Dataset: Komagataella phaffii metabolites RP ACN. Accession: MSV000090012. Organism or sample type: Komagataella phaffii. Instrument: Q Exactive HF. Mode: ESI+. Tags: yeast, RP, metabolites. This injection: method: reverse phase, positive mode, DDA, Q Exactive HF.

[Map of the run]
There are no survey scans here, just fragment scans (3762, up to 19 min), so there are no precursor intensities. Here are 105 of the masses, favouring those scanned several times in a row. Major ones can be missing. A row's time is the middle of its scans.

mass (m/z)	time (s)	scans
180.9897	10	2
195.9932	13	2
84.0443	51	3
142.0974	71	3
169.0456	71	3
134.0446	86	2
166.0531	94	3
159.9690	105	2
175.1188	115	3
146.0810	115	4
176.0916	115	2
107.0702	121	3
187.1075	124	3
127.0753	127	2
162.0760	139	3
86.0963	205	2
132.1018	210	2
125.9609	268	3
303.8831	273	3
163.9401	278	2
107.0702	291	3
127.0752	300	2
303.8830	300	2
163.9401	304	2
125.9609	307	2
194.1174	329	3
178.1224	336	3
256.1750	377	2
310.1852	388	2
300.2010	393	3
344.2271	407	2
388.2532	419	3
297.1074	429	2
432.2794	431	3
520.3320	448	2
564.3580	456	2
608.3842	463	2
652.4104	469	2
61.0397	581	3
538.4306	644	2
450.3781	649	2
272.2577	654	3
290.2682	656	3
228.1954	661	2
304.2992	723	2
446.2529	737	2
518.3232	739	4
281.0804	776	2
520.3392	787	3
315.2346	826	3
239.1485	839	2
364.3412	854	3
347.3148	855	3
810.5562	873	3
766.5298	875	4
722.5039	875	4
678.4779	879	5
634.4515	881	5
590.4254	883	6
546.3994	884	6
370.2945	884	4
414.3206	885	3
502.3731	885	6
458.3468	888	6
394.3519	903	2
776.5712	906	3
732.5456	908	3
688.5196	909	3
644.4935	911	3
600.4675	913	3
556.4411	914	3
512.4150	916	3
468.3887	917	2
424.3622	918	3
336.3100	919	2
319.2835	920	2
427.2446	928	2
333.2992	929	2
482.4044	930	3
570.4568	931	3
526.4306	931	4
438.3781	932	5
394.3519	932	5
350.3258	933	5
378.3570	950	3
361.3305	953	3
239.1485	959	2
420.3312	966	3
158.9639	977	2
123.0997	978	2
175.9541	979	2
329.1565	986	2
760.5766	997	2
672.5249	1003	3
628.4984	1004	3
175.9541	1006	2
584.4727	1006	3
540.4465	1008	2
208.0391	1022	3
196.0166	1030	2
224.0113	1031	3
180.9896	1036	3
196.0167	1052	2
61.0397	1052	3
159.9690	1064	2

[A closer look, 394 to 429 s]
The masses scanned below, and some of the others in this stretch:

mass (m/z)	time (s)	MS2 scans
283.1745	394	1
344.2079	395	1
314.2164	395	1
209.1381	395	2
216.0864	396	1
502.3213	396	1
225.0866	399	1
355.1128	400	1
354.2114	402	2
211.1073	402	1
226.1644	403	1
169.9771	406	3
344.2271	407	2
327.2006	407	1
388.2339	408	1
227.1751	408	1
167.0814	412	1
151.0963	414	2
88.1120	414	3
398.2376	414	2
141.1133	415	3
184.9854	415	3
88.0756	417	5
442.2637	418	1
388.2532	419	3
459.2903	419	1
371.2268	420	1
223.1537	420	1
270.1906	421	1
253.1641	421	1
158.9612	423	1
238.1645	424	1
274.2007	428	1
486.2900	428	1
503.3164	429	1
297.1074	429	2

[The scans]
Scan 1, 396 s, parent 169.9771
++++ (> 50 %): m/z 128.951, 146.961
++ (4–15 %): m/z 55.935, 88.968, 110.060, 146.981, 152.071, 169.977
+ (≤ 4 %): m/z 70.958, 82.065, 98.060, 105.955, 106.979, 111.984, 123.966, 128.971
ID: Likely inorganic or metal-containing ion.

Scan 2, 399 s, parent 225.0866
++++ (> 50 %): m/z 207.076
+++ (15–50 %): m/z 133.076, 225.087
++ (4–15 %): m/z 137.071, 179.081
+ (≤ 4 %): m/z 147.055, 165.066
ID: Likely formula C10H12N2O4 ([M+H]+, ion C10H13N2O4+).
Candidates for C10H12N2O4 [M+H]+, with the chance of each:
- 3-[5-(2-carboxyethyl)pyrazin-2-yl]propanoic acid, O=C(O)CCc1cnc(CCC(=O)O)cn1: 28%
- not listed: 72%
Fragment ions:
- 225.087 C10H13N2O4+ precursor
- 207.076 C10H11N2O3+ loss of H2O
- 179.081 C9H11N2O2+ loss of CH2O2
- 137.071 C7H9N2O+ loss of C3H4O3
- 133.076 C8H9N2+ loss of C2H4O4

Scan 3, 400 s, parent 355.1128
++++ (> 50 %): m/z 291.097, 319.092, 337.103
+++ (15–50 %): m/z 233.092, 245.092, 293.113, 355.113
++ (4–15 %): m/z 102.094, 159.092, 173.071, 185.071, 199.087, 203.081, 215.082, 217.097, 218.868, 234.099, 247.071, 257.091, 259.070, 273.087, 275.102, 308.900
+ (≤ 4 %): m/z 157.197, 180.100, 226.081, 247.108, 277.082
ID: Likely formula C15H18N2O8 ([M+H]+, ion C15H19N2O8+).
Fragment ions:
- 355.113 C15H19N2O8+ precursor
- 337.103 C15H17N2O7+ loss of H2O
- 319.092 C15H15N2O6+ loss of 2 H2O
- 293.113 C14H17N2O5+ loss of CH2O3
- 291.097 C14H15N2O5+ loss of CH2O2 + H2O
- 275.102 C14H15N2O4+ loss of CH4O4
- 273.087 C14H13N2O4+
- 259.070 C13H11N2O4+
- 257.091 C14H13N2O3+
- 247.071 C12H11N2O4+
- 245.092 C13H13N2O3+
- 234.099 C12H14N2O3+•
- 233.092 C12H13N2O3+
- 217.097 C12H13N2O2+
- 215.082 C12H11N2O2+
- 203.081 C11H11N2O2+
- 199.087 C12H11N2O+
- 185.071 C11H9N2O+
- 173.071 C10H9N2O+
- 159.092 C10H11N2+

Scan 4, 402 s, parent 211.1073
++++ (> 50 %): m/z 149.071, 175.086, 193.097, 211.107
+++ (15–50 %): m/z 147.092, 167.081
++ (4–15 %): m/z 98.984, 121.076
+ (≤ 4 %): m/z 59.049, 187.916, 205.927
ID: Likely formula C10H14N2O3 ([M+H]+, ion C10H15N2O3+).
Fragment ions:
- 211.107 C10H15N2O3+ precursor
- 193.097 C10H13N2O2+ loss of H2O
- 175.086 C10H11N2O+ loss of 2 H2O
- 167.081 C8H11N2O2+ loss of C2H4O
- 149.071 C8H9N2O+ loss of C2H6O2
- 147.092 C9H11N2+ loss of CH2O2 + H2O
- 121.076 C7H9N2+ loss of C3H6O3

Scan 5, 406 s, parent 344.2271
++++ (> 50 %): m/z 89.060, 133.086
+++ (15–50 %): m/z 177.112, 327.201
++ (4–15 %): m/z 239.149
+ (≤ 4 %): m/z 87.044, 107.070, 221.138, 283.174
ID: Best structure, with high confidence: heptaethylene glycol, OCCOCCOCCOCCOCCOCCOCCO (C14H30O8, [M+NH4]+). Class: Organooxygen compounds.
Candidates for C14H30O8 [M+NH4]+, with the chance of each:
- heptaethylene glycol, OCCOCCOCCOCCOCCOCCOCCO: 96%
- not listed: 4%
Fragment ions:
- 327.201 C14H31O8+ loss of NH3
- 239.149 C10H23O6+
- 177.112 C8H17O4+
- 133.086 C6H13O3+
- 89.060 C4H9O2+

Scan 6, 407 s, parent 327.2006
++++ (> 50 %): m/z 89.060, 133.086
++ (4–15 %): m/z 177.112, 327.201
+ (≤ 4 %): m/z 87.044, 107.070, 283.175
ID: Comes out with scan 5, and the two masses fit one molecule, C14H30O8, as [M+NH4]+ there and [M+H]+ here. The ion is then C14H31O8+.
Fragment ions:
- 327.201 C14H31O8+ precursor
- 177.112 C8H17O4+
- 133.086 C6H13O3+
- 89.060 C4H9O2+

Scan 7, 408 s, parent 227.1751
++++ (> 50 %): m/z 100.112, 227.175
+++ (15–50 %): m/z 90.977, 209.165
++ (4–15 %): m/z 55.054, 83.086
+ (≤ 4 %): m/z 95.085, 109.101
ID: Composition C12H23N2O2+; not identified further.
Fragment ions:
- 227.175 C12H23N2O2+ precursor
- 209.165 C12H21N2O+ loss of H2O
- 100.112 C6H14N+
- 83.086 C6H11+
- 55.054 C4H7+

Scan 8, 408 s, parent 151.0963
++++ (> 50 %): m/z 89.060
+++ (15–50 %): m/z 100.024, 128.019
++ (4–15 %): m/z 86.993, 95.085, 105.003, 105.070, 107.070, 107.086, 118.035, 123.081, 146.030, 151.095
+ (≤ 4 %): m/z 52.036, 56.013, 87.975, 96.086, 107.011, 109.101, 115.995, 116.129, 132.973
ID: Likely formula C6H14O4 ([M+H]+, ion C6H15O4+). Class: Organooxygen compounds.
Candidates for C6H14O4 [M+H]+, with the chance of each:
- Triethylene glycol, OCCOCCOCCO: 58%
- not listed: 42%
Fragment ions:
- 151.095 C6H15O4+ precursor
- 107.070 C4H11O3+ loss of C2H4O
- 89.060 C4H9O2+ loss of C2H6O2

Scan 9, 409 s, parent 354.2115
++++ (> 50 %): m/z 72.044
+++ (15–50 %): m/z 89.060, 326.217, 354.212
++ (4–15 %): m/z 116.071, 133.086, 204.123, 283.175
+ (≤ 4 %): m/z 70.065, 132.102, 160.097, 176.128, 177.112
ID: Composition C15H32NO8+; not identified further. Class: Carboxylic acids and derivatives.
Fragment ions:
- 354.212 C15H32NO8+ precursor
- 326.217 C14H32NO7+ loss of CO
- 283.175 C12H27O7+ loss of C3H5NO
- 204.123 C9H18NO4+
- 133.086 C6H13O3+
- 116.071 C5H10NO2+
- 89.060 C4H9O2+
- 72.044 C3H6NO+

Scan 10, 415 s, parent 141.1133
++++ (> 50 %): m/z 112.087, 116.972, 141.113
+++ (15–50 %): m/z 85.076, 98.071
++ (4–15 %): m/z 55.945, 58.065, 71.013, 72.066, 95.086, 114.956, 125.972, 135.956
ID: Likely formula C6H12N4 ([M+H]+, ion C6H13N4+). Class: Diazinanes.
Fragment ions:
- 141.113 C6H13N4+ precursor
- 112.087 C5H10N3+ loss of CH3N
- 98.071 C4H8N3+ loss of C2H5N
- 85.076 C4H9N2+ loss of C2H4N2
- 58.065 C3H8N+ loss of C3H5N3

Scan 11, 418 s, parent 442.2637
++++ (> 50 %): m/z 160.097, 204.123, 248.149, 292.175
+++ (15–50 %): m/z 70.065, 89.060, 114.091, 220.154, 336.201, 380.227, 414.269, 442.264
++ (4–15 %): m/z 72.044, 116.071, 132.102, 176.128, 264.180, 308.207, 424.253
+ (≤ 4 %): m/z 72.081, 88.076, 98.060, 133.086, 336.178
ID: Best ion formula, uncertain: C19H40NO10+.
Fragment ions:
- 442.264 C19H40NO10+ precursor
- 424.253 C19H38NO9+ loss of H2O
- 414.269 C18H40NO9+ loss of CO
- 380.227 C17H34NO8+ loss of C2H6O2
- 336.201 C15H30NO7+
- 308.207 C14H30NO6+
- 292.175 C13H26NO6+
- 264.180 C12H26NO5+
- 248.149 C11H22NO5+
- 220.154 C10H22NO4+
- 204.123 C9H18NO4+
- 176.128 C8H18NO3+
- 160.097 C7H14NO3+
- 132.102 C6H14NO2+
- 116.071 C5H10NO2+
- 114.091 C6H12NO+
- 89.060 C4H9O2+
- 72.044 C3H6NO+
- 70.065 C4H8N+

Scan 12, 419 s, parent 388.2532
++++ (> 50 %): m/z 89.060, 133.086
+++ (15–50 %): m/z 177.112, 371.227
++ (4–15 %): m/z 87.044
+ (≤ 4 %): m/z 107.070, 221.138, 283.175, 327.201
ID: Best structure, with high confidence: Octaethylene glycol, OCCOCCOCCOCCOCCOCCOCCOCCO (C16H34O9, [M+NH4]+). Class: Organooxygen compounds.
Candidates for C16H34O9 [M+NH4]+, with the chance of each:
- Octaethylene glycol, OCCOCCOCCOCCOCCOCCOCCOCCO: 92%
- not listed: 8%
Fragment ions:
- 371.227 C16H35O9+ loss of NH3
- 177.112 C8H17O4+
- 133.086 C6H13O3+
- 89.060 C4H9O2+
- 87.044 C4H7O2+

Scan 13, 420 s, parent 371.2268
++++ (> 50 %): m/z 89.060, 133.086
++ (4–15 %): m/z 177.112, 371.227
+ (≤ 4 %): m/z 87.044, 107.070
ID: Appears at about the same time as scan 12, and together they fit one molecule, C16H34O9, as [M+NH4]+ there and [M+H]+ here. So this ion is probably C16H35O9+.
Fragment ions:
- 371.227 C16H35O9+ precursor
- 177.112 C8H17O4+
- 133.086 C6H13O3+
- 89.060 C4H9O2+

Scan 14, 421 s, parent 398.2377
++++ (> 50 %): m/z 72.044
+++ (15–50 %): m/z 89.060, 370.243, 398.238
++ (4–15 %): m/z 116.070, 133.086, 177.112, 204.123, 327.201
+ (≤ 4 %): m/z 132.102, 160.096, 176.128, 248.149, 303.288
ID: Likely formula C17H35NO9 ([M+H]+, ion C17H36NO9+). Class: Carboxylic acids and derivatives.
Candidates for C17H35NO9 [M+H]+, with the chance of each:
- O=CNCCOCCOCCOCCOCCOCCOCCOCCO (in silico): 11%
- not listed: 89%
Fragment ions:
- 398.238 C17H36NO9+ precursor
- 370.243 C16H36NO8+ loss of CO
- 327.201 C14H31O8+ loss of C3H5NO
- 204.123 C9H18NO4+
- 177.112 C8H17O4+
- 133.086 C6H13O3+
- 116.070 C5H10NO2+
- 89.060 C4H9O2+
- 72.044 C3H6NO+

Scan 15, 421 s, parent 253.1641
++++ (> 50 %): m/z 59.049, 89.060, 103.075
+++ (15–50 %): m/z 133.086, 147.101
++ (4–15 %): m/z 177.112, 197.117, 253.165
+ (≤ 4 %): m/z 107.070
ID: C11H24O6, seen as [M+H]+. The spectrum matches 2,5,8,11,14-Pentaoxahexadecan-16-ol, COCCOCCOCCOCCOCCO (MSI level 2). Compound class: Organic oxygen compounds / Organooxygen compounds.
Fragment ions:
- 253.165 C11H25O6+ precursor
- 177.112 C8H17O4+ loss of C3H8O2
- 147.101 C7H15O3+
- 133.086 C6H13O3+
- 103.075 C5H11O2+
- 89.060 C4H9O2+
- 59.049 C3H7O+

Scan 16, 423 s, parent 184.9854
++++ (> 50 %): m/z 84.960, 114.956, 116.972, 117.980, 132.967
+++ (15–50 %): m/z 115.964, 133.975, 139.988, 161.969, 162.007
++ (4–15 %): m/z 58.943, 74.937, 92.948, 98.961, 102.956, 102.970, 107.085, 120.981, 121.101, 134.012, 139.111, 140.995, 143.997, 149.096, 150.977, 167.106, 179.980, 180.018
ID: Likely inorganic or metal-containing ion.

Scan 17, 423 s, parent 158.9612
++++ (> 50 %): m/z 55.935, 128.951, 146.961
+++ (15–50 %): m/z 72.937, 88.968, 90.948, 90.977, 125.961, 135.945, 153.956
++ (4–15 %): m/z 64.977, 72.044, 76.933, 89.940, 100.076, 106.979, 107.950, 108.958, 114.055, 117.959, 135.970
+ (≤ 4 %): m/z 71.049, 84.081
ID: Probably not a sample metabolite as such: iron adduct ion, FeC3H5NO3+.

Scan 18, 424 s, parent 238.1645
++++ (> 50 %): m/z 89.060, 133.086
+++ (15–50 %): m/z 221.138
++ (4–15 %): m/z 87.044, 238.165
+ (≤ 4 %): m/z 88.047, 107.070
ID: Composition C10H24NO5+; not identified further.
Fragment ions:
- 238.165 C10H24NO5+ precursor
- 221.138 C10H21O5+ loss of NH3
- 133.086 C6H13O3+
- 89.060 C4H9O2+
- 87.044 C4H7O2+

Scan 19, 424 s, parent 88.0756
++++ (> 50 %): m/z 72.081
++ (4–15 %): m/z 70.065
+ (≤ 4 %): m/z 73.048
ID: Composition C4H10NO+; not identified further.

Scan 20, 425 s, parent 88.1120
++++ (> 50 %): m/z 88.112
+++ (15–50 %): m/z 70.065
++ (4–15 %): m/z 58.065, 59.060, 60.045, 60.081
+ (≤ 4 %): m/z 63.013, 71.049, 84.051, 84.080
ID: Likely formula C5H13N ([M+H]+, ion C5H14N+).

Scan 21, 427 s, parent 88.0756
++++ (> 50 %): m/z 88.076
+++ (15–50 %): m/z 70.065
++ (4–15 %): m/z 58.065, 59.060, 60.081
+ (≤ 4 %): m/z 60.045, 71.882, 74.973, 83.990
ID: Composition C4H10NO+; not identified further. A better scan would help confirm this.
Fragment ions:
- 88.076 C4H10NO+ precursor
- 70.065 C4H8N+ loss of H2O
- 60.081 C3H10N+ loss of CO
- 60.045 C2H6NO+ loss of C2H4
- 58.065 C3H8N+ loss of CH2O

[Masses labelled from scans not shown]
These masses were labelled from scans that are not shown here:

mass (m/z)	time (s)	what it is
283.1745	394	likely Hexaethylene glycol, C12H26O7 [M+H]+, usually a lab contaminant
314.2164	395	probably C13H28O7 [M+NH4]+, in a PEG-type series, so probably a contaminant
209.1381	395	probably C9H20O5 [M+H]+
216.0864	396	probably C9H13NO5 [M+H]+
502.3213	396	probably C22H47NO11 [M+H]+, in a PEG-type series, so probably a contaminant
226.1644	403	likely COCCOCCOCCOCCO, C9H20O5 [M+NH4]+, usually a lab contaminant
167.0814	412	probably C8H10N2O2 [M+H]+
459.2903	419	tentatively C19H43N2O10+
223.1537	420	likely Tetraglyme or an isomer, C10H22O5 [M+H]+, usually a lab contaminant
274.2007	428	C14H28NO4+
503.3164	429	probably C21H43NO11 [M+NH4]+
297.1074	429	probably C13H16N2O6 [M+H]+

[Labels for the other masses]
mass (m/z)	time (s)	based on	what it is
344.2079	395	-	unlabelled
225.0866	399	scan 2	probably C10H12N2O4 [M+H]+
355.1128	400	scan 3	probably C15H18N2O8 [M+H]+
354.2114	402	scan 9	C15H32NO8+, in a PEG-type series, so probably a contaminant
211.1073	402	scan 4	probably C10H14N2O3 [M+H]+
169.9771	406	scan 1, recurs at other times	probably an inorganic or metal-containing ion (perhaps background, or a peak's tail)
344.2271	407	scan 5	heptaethylene glycol, C14H30O8 [M+NH4]+, usually a lab contaminant
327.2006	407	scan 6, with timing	probably [M+H]+ of the molecule that gives 344.2271 (heptaethylene glycol), usually a lab contaminant
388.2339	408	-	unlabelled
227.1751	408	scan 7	C12H23N2O2+
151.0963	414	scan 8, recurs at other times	probably C6H14O4 [M+H]+ (perhaps background, or a peak's tail)
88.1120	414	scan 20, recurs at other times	probably C5H13N [M+H]+ (perhaps background, or a peak's tail)
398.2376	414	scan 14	probably C17H35NO9 [M+H]+, in a PEG-type series, so probably a contaminant
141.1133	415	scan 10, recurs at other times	probably C6H12N4 [M+H]+ (perhaps background, or a peak's tail)
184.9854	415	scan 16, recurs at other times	probably an inorganic or metal-containing ion (perhaps background, or a peak's tail)
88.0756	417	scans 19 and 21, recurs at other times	probably C4H10NO+ (perhaps background, or a peak's tail)
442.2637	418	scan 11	tentatively C19H40NO10+, in a PEG-type series, so probably a contaminant
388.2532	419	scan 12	Octaethylene glycol, C16H34O9 [M+NH4]+, usually a lab contaminant
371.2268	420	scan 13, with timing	probably [M+H]+ of the molecule that gives 388.2532 (Octaethylene glycol), usually a lab contaminant
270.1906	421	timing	probably [M+NH4]+ of the molecule that gives 253.1641 (putatively 2,5,8,11,14-Pentaoxahexadecan-16-ol), usually a lab contaminant
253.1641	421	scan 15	putatively 2,5,8,11,14-Pentaoxahexadecan-16-ol, C11H24O6 [M+H]+, usually a lab contaminant
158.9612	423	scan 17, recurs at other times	probably an iron adduct ion (perhaps background, or a peak's tail)
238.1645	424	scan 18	C10H24NO5+
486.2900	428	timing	probably [M+H]+ of the molecule that gives 503.3164 (C21H43NO11)

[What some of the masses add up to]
- At 407 s, 2 masses probably come from one molecule, heptaethylene glycol (C14H30O8), usually a lab contaminant: 344.2271 [M+NH4]+ and 327.2006 [M+H]+.
- At 419 s, 2 masses probably come from one molecule, Octaethylene glycol (C16H34O9), usually a lab contaminant: 388.2532 [M+NH4]+ and 371.2268 [M+H]+.
- At 421 s, 2 masses probably come from one molecule, putatively 2,5,8,11,14-Pentaoxahexadecan-16-ol (C11H24O6), usually a lab contaminant: 253.1641 [M+H]+ and 270.1906 [M+NH4]+.
- At 429 s, 2 masses probably come from one molecule, C21H43NO11: 503.3164 [M+NH4]+ and 486.2900 [M+H]+.